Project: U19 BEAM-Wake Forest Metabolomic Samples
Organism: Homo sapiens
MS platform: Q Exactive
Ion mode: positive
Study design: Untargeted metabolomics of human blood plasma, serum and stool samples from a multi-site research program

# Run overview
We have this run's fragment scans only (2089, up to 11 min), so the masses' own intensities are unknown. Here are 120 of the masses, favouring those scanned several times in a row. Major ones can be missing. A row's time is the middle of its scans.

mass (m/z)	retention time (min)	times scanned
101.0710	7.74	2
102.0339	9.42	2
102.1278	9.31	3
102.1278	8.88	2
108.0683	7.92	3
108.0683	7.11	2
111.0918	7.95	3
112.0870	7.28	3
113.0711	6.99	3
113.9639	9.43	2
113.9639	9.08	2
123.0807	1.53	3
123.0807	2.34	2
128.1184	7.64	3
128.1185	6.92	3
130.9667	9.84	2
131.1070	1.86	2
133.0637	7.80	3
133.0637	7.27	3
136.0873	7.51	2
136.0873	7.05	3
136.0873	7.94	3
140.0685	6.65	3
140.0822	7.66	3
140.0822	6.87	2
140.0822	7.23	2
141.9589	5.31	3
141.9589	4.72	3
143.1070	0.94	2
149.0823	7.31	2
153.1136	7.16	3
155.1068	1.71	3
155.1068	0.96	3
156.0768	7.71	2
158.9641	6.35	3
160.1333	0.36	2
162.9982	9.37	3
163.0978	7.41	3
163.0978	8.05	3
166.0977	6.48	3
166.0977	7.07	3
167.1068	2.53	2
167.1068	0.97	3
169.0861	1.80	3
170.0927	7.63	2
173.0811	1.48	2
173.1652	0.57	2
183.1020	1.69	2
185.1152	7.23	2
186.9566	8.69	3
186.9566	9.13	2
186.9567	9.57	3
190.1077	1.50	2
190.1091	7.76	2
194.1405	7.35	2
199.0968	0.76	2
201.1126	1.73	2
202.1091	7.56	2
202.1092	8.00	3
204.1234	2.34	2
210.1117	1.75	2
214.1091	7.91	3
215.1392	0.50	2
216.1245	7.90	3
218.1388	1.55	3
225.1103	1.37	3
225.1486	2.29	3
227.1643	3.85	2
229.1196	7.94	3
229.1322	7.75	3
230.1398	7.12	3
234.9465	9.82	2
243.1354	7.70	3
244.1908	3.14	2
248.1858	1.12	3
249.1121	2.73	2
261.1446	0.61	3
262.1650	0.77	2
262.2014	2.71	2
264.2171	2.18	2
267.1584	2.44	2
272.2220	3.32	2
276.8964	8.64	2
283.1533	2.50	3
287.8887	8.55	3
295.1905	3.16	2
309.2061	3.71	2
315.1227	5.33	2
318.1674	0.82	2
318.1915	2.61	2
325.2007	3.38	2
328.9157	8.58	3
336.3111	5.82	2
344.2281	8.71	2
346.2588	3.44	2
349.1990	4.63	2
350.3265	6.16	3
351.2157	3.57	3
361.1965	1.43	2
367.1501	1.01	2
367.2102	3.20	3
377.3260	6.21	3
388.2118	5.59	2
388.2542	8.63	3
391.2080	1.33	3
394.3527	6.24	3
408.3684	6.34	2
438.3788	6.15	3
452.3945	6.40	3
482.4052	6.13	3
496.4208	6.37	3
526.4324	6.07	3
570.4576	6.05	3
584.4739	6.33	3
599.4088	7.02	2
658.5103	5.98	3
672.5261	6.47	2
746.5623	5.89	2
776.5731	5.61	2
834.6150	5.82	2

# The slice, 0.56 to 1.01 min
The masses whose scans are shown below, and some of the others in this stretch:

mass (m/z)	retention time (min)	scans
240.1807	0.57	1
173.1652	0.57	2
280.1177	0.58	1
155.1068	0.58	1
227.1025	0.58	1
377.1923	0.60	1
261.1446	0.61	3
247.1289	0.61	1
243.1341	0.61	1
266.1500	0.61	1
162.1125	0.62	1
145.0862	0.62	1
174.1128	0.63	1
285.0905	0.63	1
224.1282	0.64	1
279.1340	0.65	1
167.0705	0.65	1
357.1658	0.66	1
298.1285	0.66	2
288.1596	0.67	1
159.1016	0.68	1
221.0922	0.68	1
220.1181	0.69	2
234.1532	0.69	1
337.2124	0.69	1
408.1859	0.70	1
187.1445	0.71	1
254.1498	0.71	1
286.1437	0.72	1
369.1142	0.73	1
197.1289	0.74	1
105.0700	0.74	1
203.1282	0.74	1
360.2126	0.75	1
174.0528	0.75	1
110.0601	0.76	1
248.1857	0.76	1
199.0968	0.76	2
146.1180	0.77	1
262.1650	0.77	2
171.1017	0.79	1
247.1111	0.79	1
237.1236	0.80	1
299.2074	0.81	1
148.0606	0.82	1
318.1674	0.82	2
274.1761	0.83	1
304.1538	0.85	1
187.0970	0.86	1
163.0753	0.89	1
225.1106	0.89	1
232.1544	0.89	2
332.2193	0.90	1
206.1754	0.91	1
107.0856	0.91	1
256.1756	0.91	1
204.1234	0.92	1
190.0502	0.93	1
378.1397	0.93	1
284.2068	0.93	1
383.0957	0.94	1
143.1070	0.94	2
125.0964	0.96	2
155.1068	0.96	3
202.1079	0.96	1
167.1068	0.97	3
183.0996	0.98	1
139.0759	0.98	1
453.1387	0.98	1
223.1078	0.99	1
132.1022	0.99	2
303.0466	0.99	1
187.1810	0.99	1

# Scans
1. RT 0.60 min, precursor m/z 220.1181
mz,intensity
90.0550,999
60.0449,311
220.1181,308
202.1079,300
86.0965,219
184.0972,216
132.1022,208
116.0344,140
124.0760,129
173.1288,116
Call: Level 3: C9H17NO5 | [M+H]+ | pantothenic acid or isomer | CC(C)(CO)C(O)C(=O)NCCC(=O)O. Belongs to Organic oxygen compounds / Organooxygen compounds.
Assigned peaks: 86.0965 C5H12N+; 90.0550 C3H8NO2+; 116.0344 C4H6NO3+; 124.0760 C7H10NO+; 184.0972 C9H14NO3+ (2 H2O lost); 202.1079 C9H16NO4+ (H2O lost); 220.1181 precursor

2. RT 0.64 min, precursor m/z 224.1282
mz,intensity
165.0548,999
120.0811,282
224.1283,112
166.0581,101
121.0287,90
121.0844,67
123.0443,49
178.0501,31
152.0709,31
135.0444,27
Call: Ion formula C12H18NO3+; adduct and structure open. Estimated probability 0.97.
Assigned peaks: 120.0811 C8H10N+; 121.0287 C7H5O2+; 123.0443 C7H7O2+; 165.0548 C9H9O3+ (C3H9N lost); 224.1283 precursor

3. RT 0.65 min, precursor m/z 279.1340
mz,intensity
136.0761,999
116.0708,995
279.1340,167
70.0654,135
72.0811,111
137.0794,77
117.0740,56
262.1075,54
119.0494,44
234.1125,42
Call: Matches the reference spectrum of tyrosyl-proline. Formula C14H18N2O4, ion [M+H]+, structure NC(Cc1ccc(O)cc1)C(=O)N1CCCC1C(=O)O. No standard was run, so an isomer is possible. (Organic acids and derivatives > Carboxylic acids and derivatives).
Assigned peaks: 70.0654 C4H8N+ pyrrolinium (proline/pyrrolidine immonium); 72.0811 C4H10N+; 116.0708 C5H10NO2+ (*N1CCCC1C(=O)O); 119.0494 C8H7O+; 136.0761 C8H10NO+ tyrosine immonium; 234.1125 C13H16NO3+ (CH3NO lost); 262.1075 C14H16NO4+ (NH3 lost); 279.1340 precursor

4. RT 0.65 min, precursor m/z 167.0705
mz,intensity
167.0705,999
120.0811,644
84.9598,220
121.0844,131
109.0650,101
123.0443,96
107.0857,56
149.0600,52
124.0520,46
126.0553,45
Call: By mass alone: 126.0553 C6H8NO2+, 123.0443 C7H7O2+, 109.0650 C7H9O+, 107.0857 C8H11+.

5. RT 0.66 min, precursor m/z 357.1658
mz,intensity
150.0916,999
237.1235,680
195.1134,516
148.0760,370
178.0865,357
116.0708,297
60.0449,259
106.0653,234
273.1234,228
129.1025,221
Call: Ion formula probably C16H25N2O7+. Estimated probability 0.61.
Assigned peaks: 60.0449 C2H6NO+; 106.0653 C7H8N+; 116.0708 C5H10NO2+; 129.1025 C6H13N2O+; 148.0760 C9H10NO+; 150.0916 C9H12NO+; 178.0865 C10H12NO2+; 195.1134 C10H15N2O2+; 237.1235 C12H17N2O3+; 273.1234 C15H17N2O3+

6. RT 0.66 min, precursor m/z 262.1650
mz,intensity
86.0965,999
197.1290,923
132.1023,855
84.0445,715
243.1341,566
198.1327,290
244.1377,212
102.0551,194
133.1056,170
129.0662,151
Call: A weak lead: CAR 5:0;O, C12H23NO5, [M+H]+. This scan alone may not settle the call. Estimated probability 0.53.
Assigned peaks: 84.0445 C4H6NO+; 86.0965 C5H12N+; 102.0551 C4H8NO2+; 132.1023 C6H14NO2+

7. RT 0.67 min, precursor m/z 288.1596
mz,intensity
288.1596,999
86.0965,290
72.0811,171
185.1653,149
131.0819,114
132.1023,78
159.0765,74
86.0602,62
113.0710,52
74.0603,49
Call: Ion formula C17H22NO3+; adduct and structure open. Estimated probability 0.95.
Assigned peaks: 72.0811 C4H10N+; 74.0603 C3H8NO+; 86.0602 C4H8NO+; 86.0965 C5H12N+; 132.1023 C6H14NO2+; 288.1596 precursor

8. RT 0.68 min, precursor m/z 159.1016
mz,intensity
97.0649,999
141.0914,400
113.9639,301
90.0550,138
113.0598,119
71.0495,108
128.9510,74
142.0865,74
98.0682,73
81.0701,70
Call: C8H15O3+; most likely C8H14O3 as [M+H]+. No structure assigned. Estimated probability 0.97.
Assigned peaks: 71.0495 C4H7O+ (C4H8O2 lost); 81.0701 C6H9+ (C2H6O3 lost); 97.0649 C6H9O+ (C2H6O2 lost); 113.0598 C6H9O2+ (C2H6O lost); 141.0914 C8H13O2+ (H2O lost)

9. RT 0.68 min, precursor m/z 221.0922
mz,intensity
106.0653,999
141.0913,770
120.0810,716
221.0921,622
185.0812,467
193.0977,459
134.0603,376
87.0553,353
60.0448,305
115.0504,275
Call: Tentatively 3-(hydroxymethyl)-6-phenylpiperazine-2,5-dione, O=C1NC(c2ccccc2)C(=O)NC1CO or a related isomer (C11H12N2O3, [M+H]+). Estimated probability 0.65.
Assigned peaks: 60.0448 C2H6NO+; 87.0553 C3H7N2O+; 106.0653 C7H8N+; 115.0504 C4H7N2O2+; 120.0810 C8H10N+; 134.0603 C8H8NO+ (C3H5NO2 lost); 193.0977 C10H13N2O2+ (CO lost); 221.0921 precursor

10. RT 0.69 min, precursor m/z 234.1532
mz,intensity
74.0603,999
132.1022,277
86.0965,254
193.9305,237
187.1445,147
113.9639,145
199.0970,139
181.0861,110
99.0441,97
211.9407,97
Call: C10H21N2O4+; most likely C10H20N2O4 as [M+H]+. No structure assigned. Estimated probability 0.76. Likely class: Carboxylic acids and derivatives. What was isolated is the M+1 isotope of that ion.

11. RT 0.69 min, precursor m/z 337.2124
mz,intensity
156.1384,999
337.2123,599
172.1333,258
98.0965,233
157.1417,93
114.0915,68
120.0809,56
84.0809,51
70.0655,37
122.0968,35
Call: C18H29N2O4+; most likely C18H28N2O4 as [M+H]+. No structure assigned. Estimated probability 0.83.
Assigned peaks: 84.0809 C5H10N+; 98.0965 C6H12N+; 114.0915 C6H12NO+; 120.0809 C8H10N+; 156.1384 C9H18NO+; 172.1333 C9H18NO2+; 337.2123 precursor

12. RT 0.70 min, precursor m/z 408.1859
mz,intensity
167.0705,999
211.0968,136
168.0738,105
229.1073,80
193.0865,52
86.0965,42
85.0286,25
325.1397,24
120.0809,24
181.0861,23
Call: Tentatively COc1cc(CC(O)CO)cc(OC)c1OC1OC(CO)C(O)C(O)C1O or a related isomer (C17H26O10, [M+NH4]+). Estimated probability 0.52.
Assigned peaks: 167.0705 C9H11O3+; 193.0865 C11H13O3+; 211.0968 C11H15O4+; 229.1073 C11H17O5+

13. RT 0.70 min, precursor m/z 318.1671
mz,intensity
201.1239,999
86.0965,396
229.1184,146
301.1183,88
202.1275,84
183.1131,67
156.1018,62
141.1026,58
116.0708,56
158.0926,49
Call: C13H24N3O6+; most likely C13H23N3O6 as [M+H]+. No structure assigned. Estimated probability 0.97. Likely class: Polypeptides.
Assigned peaks: 86.0965 C5H12N+; 116.0708 C5H10NO2+; 141.1026 C7H13N2O+; 156.1018 C8H14NO2+; 158.0926 C6H12N3O2+; 183.1131 C9H15N2O2+; 201.1239 C9H17N2O3+; 229.1184 C10H17N2O4+ (C3H7NO2 lost)
Ranked candidates for C13H23N3O6 [M+H]+: Asp-Leu-Ala, CC(C)CC(NC(=O)C(N)CC(=O)O)C(=O)NC(C)C(=O)O: 12%; Asp-Ile-Ala, CCC(C)C(NC(=O)C(N)CC(=O)O)C(=O)NC(C)C(=O)O: 7%; none of these: 81%

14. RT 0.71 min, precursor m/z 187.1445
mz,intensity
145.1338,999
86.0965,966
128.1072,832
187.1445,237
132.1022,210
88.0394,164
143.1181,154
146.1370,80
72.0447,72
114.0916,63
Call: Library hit: N-(5-acetamidopentyl)acetamide; C9H18N2O2; [M+H]+; CC(=O)NCCCCCNC(C)=O. Compound class: Organic acids and derivatives > Carboxylic acids and derivatives.
Assigned peaks: 72.0447 C3H6NO+; 86.0965 C5H12N+; 114.0916 C6H12NO+ (*CCCCNC(C)=O); 128.1072 C7H14NO+ (*CCCCCNC(C)=O); 145.1338 C7H17N2O+ (C2H2O lost); 187.1445 precursor

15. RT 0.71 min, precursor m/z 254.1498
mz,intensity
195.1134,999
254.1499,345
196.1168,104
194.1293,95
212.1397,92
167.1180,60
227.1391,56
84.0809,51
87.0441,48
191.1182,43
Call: Ion formula C12H20N3O3+; adduct and structure open. Estimated probability 0.99. Likely class: Carboxylic acids and derivatives.
Assigned peaks: 84.0809 C5H10N+; 87.0441 C4H7O2+; 167.1180 C9H15N2O+ (C3H5NO2 lost); 191.1182 C11H15N2O+ (CH5NO2 lost); 194.1293 C10H16N3O+ (C2H4O2 lost); 195.1134 C10H15N2O2+ (C2H5NO lost); 212.1397 C10H18N3O2+ (C2H2O lost); 227.1391 C11H19N2O3+ (HCN lost); 254.1499 precursor

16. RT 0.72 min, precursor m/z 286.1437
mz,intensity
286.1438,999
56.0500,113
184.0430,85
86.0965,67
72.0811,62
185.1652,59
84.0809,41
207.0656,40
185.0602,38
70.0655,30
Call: C17H20NO3+; most likely C17H19NO3 as [M+H]+. No structure assigned. Estimated probability 0.80.
Assigned peaks: 56.0500 C3H6N+; 70.0655 C4H8N+; 72.0811 C4H10N+; 84.0809 C5H10N+; 86.0965 C5H12N+; 185.0602 C12H9O2+; 286.1438 precursor

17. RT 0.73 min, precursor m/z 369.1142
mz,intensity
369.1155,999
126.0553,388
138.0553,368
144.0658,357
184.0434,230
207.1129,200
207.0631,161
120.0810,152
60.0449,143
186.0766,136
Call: By mass alone: 144.0658 C6H10NO3+, 138.0553 C7H8NO2+, 126.0553 C6H8NO2+, 120.0810 C8H10N+, 60.0449 C2H6NO+.

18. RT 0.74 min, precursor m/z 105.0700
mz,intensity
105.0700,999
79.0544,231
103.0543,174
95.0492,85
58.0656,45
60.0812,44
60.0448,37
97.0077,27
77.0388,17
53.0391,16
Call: Ion formula C8H9+; adduct and structure open. May be an in-source fragment.

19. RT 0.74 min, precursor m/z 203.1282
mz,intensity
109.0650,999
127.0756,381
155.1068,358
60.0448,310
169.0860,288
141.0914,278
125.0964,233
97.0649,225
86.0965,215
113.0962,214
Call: By mass alone: 155.1068 C9H15O2+, 141.0914 C8H13O2+, 127.0756 C7H11O2+, 125.0964 C8H13O+, 113.0962 C7H13O+, 97.0649 C6H9O+, 86.0965 C5H12N+.

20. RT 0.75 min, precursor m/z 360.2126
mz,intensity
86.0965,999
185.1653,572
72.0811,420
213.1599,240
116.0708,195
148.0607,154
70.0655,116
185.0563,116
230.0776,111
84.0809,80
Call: C16H30N3O6+; most likely C16H29N3O6 as [M+H]+. No structure assigned. Estimated probability 0.95. Likely class: Polypeptides.
Assigned peaks: 70.0655 C4H8N+; 72.0811 C4H10N+; 84.0809 C5H10N+; 86.0965 C5H12N+; 116.0708 C5H10NO2+; 148.0607 C5H10NO4+; 185.0563 C7H9N2O4+; 185.1653 C10H21N2O+; 213.1599 C11H21N2O2+; 230.0776 C8H12N3O5+
Ranked candidates for C16H29N3O6 [M+H]+: Val-Ile-Glu, CCC(C)C(NC(=O)C(N)C(C)C)C(=O)NC(CCC(=O)O)C(=O)O: 6%; Leu-Val-Glu, CC(C)CC(N)C(=O)NC(C(=O)NC(CCC(=O)O)C(=O)O)C(C)C: 4%; Ile-Val-Glu, CCC(C)C(N)C(=O)NC(C(=O)NC(CCC(=O)O)C(=O)O)C(C)C: 4%; none of these: 86%

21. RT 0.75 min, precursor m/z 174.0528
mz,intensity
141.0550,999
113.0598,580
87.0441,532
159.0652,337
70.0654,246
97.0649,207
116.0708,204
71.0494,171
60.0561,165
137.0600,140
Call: C8H9NNaO2+; most likely C8H9NO2 as [M+Na]+. No structure assigned. This ion alone may not settle the call. Estimated probability 0.75.
Assigned peaks: 70.0654 C4H8N+; 71.0494 C4H7O+; 87.0441 C4H7O2+ (C4H2NNa lost); 97.0649 C6H9O+ (C2NNaO lost); 137.0600 C8H9O2+ (NNa lost)

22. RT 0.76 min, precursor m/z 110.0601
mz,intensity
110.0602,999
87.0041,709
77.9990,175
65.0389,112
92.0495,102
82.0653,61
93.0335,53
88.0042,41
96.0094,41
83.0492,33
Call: C6H8NO+; most likely C6H7NO as [M+H]+. No structure assigned.

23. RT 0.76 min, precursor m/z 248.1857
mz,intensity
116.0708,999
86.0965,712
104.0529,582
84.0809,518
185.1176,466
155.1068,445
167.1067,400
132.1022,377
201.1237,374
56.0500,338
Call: Ion formula probably C12H26NO4+. This scan alone may not settle the call. Estimated probability 0.81.
Assigned peaks: 56.0500 C3H6N+; 84.0809 C5H10N+; 86.0965 C5H12N+; 116.0708 C5H10NO2+; 132.1022 C6H14NO2+; 155.1068 C9H15O2+; 167.1067 C10H15O2+; 185.1176 C10H17O3+

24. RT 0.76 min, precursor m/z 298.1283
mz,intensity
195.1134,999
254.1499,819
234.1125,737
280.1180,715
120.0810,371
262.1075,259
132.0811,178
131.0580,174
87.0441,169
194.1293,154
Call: C14H20NO6+; most likely C14H19NO6 as [M+H]+. No structure assigned. Estimated probability 0.88.
Assigned peaks: 87.0441 C4H7O2+; 120.0810 C8H10N+; 132.0811 C9H10N+; 234.1125 C13H16NO3+ (CH2O2 + H2O lost); 262.1075 C14H16NO4+ (2 H2O lost); 280.1180 C14H18NO5+ (H2O lost)

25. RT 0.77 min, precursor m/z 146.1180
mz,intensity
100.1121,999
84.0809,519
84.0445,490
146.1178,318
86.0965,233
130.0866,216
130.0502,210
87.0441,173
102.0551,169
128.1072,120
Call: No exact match. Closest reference: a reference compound, CC(O)CNC(C)C(=O)O ([M+H]+ 148.0968), shifted by -1.9793 (+CH2 -O). That gives C7H15NO2 ([M+H]+). The formula is firmer than the structure.
Assigned peaks: 84.0445 C4H6NO+; 84.0809 C5H10N+ (C2H6O2 lost); 86.0965 C5H12N+ (C2H4O2 lost); 100.1121 C6H14N+ (CH2O2 lost); 102.0551 C4H8NO2+ (C3H8 lost); 128.1072 C7H14NO+ (H2O lost); 130.0866 C6H12NO2+ (CH4 lost); 146.1178 precursor

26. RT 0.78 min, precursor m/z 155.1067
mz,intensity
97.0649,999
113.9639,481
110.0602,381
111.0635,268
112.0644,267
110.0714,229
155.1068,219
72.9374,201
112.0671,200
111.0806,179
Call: C9H15O2+; most likely C9H14O2 as [M+H]+. No structure assigned. Estimated probability 0.94.
Assigned peaks: 97.0649 C6H9O+ (C3H6O lost); 111.0806 C7H11O+ (C2H4O lost); 155.1068 precursor

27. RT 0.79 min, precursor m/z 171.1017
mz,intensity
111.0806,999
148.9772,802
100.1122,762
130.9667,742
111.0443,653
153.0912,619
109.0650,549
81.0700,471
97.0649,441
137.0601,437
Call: C9H15O3+; most likely C9H14O3 as [M+H]+. No structure assigned. Estimated probability 0.94.
Assigned peaks: 81.0700 C6H9+ (C3H6O3 lost); 97.0649 C6H9O+ (C3H6O2 lost); 109.0650 C7H9O+ (C2H6O2 lost); 111.0443 C6H7O2+ (C3H8O lost); 111.0806 C7H11O+ (C2H4O2 lost); 137.0601 C8H9O2+; 153.0912 C9H13O2+ (H2O lost)
Ranked candidates for C9H14O3 [M+H]+: 4-hydroxybut-2-enyl 2-methylbut-2-enoate, CC=C(C)C(=O)OCC=CCO: 12%; 4-hydroxybut-2-enyl 3-methylbut-2-enoate, CC(C)=CC(=O)OCC=CCO: 5%; none of these: 83%

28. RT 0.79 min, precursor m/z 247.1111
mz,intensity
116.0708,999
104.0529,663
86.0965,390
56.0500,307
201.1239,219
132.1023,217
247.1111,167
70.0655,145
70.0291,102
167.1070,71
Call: Tentatively Methionylproline, CSCCC(N)C(=O)N1CCCC1C(=O)O or a related isomer (C10H18N2O3S, [M+H]+). Estimated probability 0.69. Likely class: Carboxylic acids and derivatives.
Assigned peaks: 56.0500 C3H6N+; 70.0291 C3H4NO+; 70.0655 C4H8N+; 86.0965 C5H12N+; 104.0529 C4H10NS+; 116.0708 C5H10NO2+; 132.1023 C6H14NO2+; 167.1070 C10H15O2+ (H4N2OS lost); 201.1239 C9H17N2O3+ (CH2S lost); 247.1111 precursor

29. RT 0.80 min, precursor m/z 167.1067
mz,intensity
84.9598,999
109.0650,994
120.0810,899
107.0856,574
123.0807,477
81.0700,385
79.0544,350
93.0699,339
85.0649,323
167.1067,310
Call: Precursor loses C2H4O2 to 107.0856. By mass alone: 123.0807 C8H11O+, 120.0810 C8H10N+, 109.0650 C7H9O+, 107.0856 C8H11+, 93.0699 C7H9+, 85.0649 C5H9O+, 81.0700 C6H9+, 79.0544 C6H7+.

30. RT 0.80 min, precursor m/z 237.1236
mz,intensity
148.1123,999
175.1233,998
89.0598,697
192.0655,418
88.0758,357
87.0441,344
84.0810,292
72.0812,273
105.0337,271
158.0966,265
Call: Ion formula probably C12H17N2O3+. Estimated probability 0.83.
Assigned peaks: 72.0812 C4H10N+; 84.0810 C5H10N+; 87.0441 C4H7O2+; 88.0758 C4H10NO+; 105.0337 C7H5O+; 148.1123 C10H14N+ (C2H3NO3 lost); 158.0966 C11H12N+ (CH5NO3 lost); 175.1233 C11H15N2+ (CH2O3 lost); 192.0655 C10H10NO3+ (C2H7N lost)

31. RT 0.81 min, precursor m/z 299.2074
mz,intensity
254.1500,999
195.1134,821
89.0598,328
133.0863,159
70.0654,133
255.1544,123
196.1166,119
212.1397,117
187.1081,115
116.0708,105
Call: Ion formula probably C14H27N4O3+. Estimated probability 0.70.
Assigned peaks: 70.0654 C4H8N+; 116.0708 C5H10NO2+; 187.1081 C8H15N2O3+; 195.1134 C10H15N2O2+; 212.1397 C10H18N3O2+ (C4H9NO lost); 254.1500 C12H20N3O3+ (C2H7N lost)

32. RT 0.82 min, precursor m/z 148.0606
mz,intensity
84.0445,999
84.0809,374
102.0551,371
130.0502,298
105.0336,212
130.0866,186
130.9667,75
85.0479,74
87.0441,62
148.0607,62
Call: C5H9NO4, seen as [M+H]+; assigned to glutamic acid, NC(CCC(=O)O)C(=O)O. Estimated probability 0.96. Likely class: Carboxylic acids and derivatives.
Assigned peaks: 84.0445 C4H6NO+ (CH2O2 + H2O lost); 87.0441 C4H7O2+ (CH3NO2 lost); 102.0551 C4H8NO2+ (CH2O2 lost); 130.0502 C5H8NO3+ (H2O lost); 148.0607 precursor
Ranked candidates for C5H9NO4 [M+H]+: glutamic acid, NC(CCC(=O)O)C(=O)O: 96%; none of these: 4%

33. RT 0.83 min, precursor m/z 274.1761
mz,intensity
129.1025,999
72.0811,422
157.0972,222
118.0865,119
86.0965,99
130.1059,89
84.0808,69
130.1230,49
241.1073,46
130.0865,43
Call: C12H24N3O4+; most likely C12H23N3O4 as [M+H]+. No structure assigned. Estimated probability 0.96.
Assigned peaks: 72.0811 C4H10N+; 84.0808 C5H10N+; 86.0965 C5H12N+; 118.0865 C5H12NO2+; 129.1025 C6H13N2O+; 130.0865 C6H12NO2+; 130.1230 C7H16NO+; 157.0972 C7H13N2O2+
Ranked candidates for C12H23N3O4 [M+H]+: Gly-Val-Val, CC(C)C(NC(=O)C(NC(=O)CN)C(C)C)C(=O)O: 45%; Val-Gly-Val, CC(C)C(N)C(=O)NCC(=O)NC(C(=O)O)C(C)C: 5%; none of these: 50%

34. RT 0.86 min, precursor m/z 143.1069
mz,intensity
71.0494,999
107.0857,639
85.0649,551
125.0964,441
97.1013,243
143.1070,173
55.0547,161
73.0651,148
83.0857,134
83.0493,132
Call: Ion formula C8H15O2+; adduct and structure open. Estimated probability 1.00.
Assigned peaks: 55.0547 C4H7+ (C4H8O2 lost); 71.0494 C4H7O+ (C4H8O lost); 73.0651 C4H9O+ (C4H6O lost); 83.0493 C5H7O+ (C3H8O lost); 83.0857 C6H11+ (C2H4O2 lost); 85.0649 C5H9O+ (C3H6O lost); 97.1013 C7H13+ (CH2O2 lost); 107.0857 C8H11+ (2 H2O lost); 125.0964 C8H13O+ (H2O lost); 143.1070 precursor

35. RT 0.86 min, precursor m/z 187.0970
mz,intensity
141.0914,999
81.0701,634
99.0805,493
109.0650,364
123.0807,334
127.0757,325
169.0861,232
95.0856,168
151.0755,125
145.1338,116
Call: Ion formula C9H15O4+; adduct and structure open. Estimated probability 1.00.
Assigned peaks: 81.0701 C6H9+; 95.0856 C7H11+ (C2H4O4 lost); 99.0805 C6H11O+ (C3H4O3 lost); 109.0650 C7H9O+ (C2H6O3 lost); 123.0807 C8H11O+ (CH2O2 + H2O lost); 127.0757 C7H11O2+ (C2H4O2 lost); 141.0914 C8H13O2+ (CH2O2 lost); 151.0755 C9H11O2+ (2 H2O lost); 169.0861 C9H13O3+ (H2O lost)

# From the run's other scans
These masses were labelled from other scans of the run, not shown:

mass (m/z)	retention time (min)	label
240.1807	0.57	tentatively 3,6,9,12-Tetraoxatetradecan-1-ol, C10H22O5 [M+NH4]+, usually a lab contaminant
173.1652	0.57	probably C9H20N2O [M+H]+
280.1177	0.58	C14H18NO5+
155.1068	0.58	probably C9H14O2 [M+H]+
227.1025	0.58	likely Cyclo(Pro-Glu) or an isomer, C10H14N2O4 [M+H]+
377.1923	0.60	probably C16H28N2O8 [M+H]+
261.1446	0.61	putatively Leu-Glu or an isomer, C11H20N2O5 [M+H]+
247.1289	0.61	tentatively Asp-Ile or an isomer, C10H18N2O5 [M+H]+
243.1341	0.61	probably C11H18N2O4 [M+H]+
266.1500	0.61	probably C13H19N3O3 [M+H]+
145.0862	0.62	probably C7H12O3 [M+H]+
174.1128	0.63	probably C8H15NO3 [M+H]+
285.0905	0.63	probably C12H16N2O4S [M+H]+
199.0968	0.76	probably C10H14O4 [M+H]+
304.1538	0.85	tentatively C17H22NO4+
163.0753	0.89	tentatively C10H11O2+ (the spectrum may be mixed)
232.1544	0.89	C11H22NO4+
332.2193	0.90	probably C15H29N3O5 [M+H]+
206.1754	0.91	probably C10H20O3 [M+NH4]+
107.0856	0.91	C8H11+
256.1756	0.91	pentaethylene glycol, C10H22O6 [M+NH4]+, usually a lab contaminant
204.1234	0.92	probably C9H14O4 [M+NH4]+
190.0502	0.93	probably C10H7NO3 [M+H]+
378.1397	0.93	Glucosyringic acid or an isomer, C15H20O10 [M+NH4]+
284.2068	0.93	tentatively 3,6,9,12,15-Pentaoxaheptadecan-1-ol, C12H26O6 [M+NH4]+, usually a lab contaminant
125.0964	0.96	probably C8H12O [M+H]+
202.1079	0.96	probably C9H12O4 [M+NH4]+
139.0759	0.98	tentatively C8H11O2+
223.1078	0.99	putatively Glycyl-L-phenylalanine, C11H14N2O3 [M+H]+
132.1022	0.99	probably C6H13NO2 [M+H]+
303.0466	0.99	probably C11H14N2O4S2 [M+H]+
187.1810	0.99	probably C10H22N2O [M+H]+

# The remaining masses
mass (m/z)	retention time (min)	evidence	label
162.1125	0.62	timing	probably [M+NH4]+ of the molecule that gives 145.0862 (C7H12O3)
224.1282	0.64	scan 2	C12H18NO3+
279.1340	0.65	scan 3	putatively tyrosyl-proline, C14H18N2O4 [M+H]+
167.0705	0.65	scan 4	not assigned
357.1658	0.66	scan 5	tentatively C16H25N2O7+
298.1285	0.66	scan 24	probably C14H19NO6 [M+H]+
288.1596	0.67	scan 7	C17H22NO3+
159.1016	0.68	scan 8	probably C8H14O3 [M+H]+
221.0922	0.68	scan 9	tentatively 3-(hydroxymethyl)-6-phenylpiperazine-2,5-dione or an isomer, C11H12N2O3 [M+H]+
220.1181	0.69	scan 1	tentatively pantothenic acid or an isomer, C9H17NO5 [M+H]+
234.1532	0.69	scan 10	perhaps an isotope peak of C10H21N2O4+
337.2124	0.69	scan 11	probably C18H28N2O4 [M+H]+
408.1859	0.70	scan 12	tentatively COc1cc(CC(O)CO)cc(OC)c1OC1OC(CO)C(O)C(O)C1O or an isomer, C17H26O10 [M+NH4]+
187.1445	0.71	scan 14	putatively N-(5-acetamidopentyl)acetamide, C9H18N2O2 [M+H]+
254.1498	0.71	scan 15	C12H20N3O3+
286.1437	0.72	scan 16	probably C17H19NO3 [M+H]+
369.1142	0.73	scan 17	not assigned
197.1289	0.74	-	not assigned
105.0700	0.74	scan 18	probably C8H9+
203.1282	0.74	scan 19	not assigned
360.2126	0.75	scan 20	probably C16H29N3O6 [M+H]+
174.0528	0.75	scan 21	probably C8H9NO2 [M+Na]+
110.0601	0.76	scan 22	probably C6H7NO [M+H]+
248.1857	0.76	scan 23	tentatively C12H26NO4+
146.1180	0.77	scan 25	probably C7H15NO2 [M+H]+
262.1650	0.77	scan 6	tentatively CAR 5:0;O, C12H23NO5 [M+H]+
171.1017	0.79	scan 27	probably C9H14O3 [M+H]+
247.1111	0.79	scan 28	tentatively Methionylproline or an isomer, C10H18N2O3S [M+H]+
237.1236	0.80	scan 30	tentatively C12H17N2O3+
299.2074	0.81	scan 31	tentatively C14H27N4O3+
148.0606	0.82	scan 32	glutamic acid, C5H9NO4 [M+H]+
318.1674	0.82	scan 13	probably C13H23N3O6 [M+H]+
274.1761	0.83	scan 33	probably C12H23N3O4 [M+H]+
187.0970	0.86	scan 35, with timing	probably [M+H]+ of the molecule that gives 204.1234 (C9H14O4)
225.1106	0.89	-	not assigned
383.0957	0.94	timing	probably [M+Na]+ of the molecule that gives 378.1397 (Glucosyringic acid or an isomer)
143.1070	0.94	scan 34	C8H15O2+
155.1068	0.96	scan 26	probably C9H14O2 [M+H]+
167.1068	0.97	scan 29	not assigned
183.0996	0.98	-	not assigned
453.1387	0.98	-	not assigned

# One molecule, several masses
- At 0.62 min, 2 masses probably come from one molecule, C7H12O3: 145.0862 [M+H]+ and 162.1125 [M+NH4]+.
- At 0.92 min, 2 masses probably come from one molecule, C9H14O4: 204.1234 [M+NH4]+ and 187.0970 [M+H]+.
- At 0.93 min, 2 masses probably come from one molecule, Glucosyringic acid or an isomer (C15H20O10): 378.1397 [M+NH4]+ and 383.0957 [M+Na]+.